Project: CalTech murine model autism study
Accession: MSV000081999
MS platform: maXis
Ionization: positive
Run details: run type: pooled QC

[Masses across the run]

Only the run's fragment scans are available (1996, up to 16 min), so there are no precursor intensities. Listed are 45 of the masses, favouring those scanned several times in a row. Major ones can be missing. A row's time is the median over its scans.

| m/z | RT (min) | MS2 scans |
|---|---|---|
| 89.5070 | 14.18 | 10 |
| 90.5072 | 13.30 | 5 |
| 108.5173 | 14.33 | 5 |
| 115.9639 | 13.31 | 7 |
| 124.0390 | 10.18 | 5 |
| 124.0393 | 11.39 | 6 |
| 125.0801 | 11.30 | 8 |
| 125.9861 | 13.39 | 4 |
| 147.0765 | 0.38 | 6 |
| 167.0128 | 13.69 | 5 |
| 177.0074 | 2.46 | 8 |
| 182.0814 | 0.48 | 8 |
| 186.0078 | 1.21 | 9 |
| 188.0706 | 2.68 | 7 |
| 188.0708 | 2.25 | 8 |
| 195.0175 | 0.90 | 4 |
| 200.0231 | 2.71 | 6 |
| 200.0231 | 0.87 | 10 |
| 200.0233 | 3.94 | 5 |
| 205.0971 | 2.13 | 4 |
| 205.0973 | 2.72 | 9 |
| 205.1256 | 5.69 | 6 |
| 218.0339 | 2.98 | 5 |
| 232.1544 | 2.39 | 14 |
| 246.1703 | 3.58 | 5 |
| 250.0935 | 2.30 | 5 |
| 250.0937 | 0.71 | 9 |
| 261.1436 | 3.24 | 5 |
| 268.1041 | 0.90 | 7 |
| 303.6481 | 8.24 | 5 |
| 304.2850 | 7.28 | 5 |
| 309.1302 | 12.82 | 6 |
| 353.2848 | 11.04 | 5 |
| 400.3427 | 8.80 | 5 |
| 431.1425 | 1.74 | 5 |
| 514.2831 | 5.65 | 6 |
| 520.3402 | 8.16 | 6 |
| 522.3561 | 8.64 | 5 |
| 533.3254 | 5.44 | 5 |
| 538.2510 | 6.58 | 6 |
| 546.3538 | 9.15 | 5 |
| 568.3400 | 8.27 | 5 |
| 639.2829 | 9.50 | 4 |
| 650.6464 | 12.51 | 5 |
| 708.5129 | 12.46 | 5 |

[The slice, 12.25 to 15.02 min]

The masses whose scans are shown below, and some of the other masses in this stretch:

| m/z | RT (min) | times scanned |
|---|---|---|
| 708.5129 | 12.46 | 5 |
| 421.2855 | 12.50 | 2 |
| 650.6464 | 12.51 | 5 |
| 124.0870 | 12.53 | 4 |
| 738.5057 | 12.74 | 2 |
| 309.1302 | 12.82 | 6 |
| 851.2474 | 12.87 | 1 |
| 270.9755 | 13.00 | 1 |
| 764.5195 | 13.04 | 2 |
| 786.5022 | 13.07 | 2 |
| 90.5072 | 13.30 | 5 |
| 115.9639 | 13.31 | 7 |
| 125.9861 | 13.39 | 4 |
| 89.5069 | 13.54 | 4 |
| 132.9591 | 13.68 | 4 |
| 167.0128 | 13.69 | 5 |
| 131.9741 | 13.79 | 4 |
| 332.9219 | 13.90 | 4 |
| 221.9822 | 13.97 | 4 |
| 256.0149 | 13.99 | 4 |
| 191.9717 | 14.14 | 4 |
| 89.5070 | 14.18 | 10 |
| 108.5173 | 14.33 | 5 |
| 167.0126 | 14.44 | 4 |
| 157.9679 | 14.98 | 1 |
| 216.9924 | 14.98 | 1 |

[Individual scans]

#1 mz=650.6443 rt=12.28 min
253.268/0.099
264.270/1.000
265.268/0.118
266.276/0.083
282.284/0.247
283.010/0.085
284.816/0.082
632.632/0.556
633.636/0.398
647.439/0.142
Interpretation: Probably Cer 42:1;O2, C42H83NO3, as [M+H]+. Confidence 0.75.
Annotated peaks: m/z 264.270 C18H34N+ | m/z 632.632 C42H82NO2+ loss of H2O

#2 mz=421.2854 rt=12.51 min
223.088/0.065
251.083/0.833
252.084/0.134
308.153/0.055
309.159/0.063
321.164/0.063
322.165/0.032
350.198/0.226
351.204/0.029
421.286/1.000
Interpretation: Ion C27H37N2O2+, likely [M+H]+ of C27H36N2O2; structure open. Confidence 0.99.
Ranked candidates for C27H36N2O2 [M+H]+: 1-(2-ethylhexylamino)-4-(pentylamino)anthracene-9,10-dione, CCCCCNc1ccc(NCC(CC)CCCC)c2c1C(=O)c1ccccc1C2=O (0.10) | CCCCCCCCNc1ccc(NCCCCC)c2c1C(=O)c1ccccc1C2=O (in silico) (0.09) | CCCCC(CC)CNc1ccc(NCCC(C)C)c2c1C(=O)c1ccccc1C2=O (0.09) | something else (0.72)
Annotated peaks: m/z 223.088 C14H11N2O+ loss of C13H26O | m/z 251.083 C15H11N2O2+ loss of C12H26 | m/z 309.159 C19H21N2O2+ loss of C8H16 | m/z 421.286 C27H37N2O2+ (precursor)

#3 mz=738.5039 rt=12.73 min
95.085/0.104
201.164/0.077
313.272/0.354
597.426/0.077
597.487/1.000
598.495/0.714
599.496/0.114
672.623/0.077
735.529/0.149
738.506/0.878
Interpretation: Fragments are those of a phosphatidylethanolamine. Mass fits PE 36:5, C41H72NO8P, as [M+H]+. Only the total of carbons and double bonds is known.
Annotated peaks: m/z 95.085 C7H11+ | m/z 201.164 C15H21+ | m/z 313.272 C19H37O3+ | m/z 597.426 C34H62O6P+ loss of C7H11NO2 | m/z 597.487 C39H65O4+ loss of C2H8NO4P | m/z 598.495 C35H69NO4P+ loss of C6H4O4 | m/z 738.506 C41H73NO8P+ (precursor)

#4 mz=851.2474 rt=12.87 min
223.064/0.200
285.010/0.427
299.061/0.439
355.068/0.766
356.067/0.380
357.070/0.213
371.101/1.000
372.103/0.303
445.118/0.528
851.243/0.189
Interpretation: Likely siloxane background ion. Confidence 0.95.

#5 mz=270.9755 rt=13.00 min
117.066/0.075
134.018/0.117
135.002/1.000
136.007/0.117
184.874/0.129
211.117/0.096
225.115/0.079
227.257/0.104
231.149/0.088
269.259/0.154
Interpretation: Formula candidates: C10H8ClN2OS2+, score 0.14.

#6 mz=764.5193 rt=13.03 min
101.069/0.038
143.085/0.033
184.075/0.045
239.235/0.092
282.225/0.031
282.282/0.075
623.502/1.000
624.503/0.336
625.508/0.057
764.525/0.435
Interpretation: Lipid: PE 38:6 (C43H74NO8P, [M+H]+).
Annotated peaks: m/z 239.235 C16H31O+ | m/z 623.502 C41H67O4+ loss of C2H8NO4P | m/z 764.525 C43H75NO8P+ (precursor)

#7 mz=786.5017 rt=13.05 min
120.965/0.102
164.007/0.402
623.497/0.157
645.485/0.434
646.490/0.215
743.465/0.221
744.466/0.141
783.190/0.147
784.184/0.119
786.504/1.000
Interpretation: Appears at about the same time as scan 6, and together they fit one molecule, C43H74NO8P, as [M+H]+ there and [M+Na]+ here. So this ion is probably C43H74NNaO8P+.
Annotated peaks: m/z 164.007 C2H8NNaO4P+ | m/z 743.465 C41H69NaO8P+ loss of C2H5N | m/z 786.504 C43H74NNaO8P+ (precursor)

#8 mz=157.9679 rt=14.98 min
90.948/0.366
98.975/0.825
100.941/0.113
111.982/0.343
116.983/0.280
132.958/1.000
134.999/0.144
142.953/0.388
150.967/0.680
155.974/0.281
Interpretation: Likely inorganic or metal-containing ion. Confidence 0.80.

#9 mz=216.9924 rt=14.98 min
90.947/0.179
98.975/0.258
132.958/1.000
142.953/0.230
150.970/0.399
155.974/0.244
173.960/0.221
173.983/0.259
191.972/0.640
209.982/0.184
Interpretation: Likely inorganic or metal-containing ion. Confidence 0.80.

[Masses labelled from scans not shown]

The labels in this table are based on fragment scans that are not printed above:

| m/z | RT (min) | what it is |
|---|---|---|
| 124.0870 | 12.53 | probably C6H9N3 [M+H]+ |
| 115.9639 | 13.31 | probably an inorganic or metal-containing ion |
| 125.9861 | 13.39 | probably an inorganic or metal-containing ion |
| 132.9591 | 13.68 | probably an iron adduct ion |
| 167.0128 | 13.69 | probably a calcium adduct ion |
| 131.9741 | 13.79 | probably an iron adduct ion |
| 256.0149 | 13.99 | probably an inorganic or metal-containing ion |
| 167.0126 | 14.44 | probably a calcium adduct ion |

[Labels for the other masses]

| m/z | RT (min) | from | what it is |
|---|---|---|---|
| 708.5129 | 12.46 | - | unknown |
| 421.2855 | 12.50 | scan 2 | probably C27H36N2O2 [M+H]+ |
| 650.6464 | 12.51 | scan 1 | likely Cer 42:1;O2, C42H83NO3 [M+H]+ |
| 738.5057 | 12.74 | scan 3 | PE 36:5, C41H72NO8P [M+H]+ |
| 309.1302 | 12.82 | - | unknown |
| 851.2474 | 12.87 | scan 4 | probably a siloxane background ion |
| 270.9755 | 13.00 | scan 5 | unknown |
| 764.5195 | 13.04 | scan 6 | PE 38:6, C43H74NO8P [M+H]+ |
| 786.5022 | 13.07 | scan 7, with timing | probably [M+Na]+ of the molecule that gives 764.5195 (PE 38:6) |
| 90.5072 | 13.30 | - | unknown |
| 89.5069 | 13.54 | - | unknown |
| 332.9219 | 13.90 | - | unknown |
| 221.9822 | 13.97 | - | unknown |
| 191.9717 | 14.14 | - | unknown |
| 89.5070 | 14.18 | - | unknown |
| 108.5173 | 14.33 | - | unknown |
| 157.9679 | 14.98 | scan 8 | probably an inorganic or metal-containing ion |
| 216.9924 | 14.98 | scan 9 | probably an inorganic or metal-containing ion |

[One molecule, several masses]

- At 13.04 min, 2 masses probably come from one molecule, PE 38:6 (C43H74NO8P): 764.5195 [M+H]+ and 786.5022 [M+Na]+.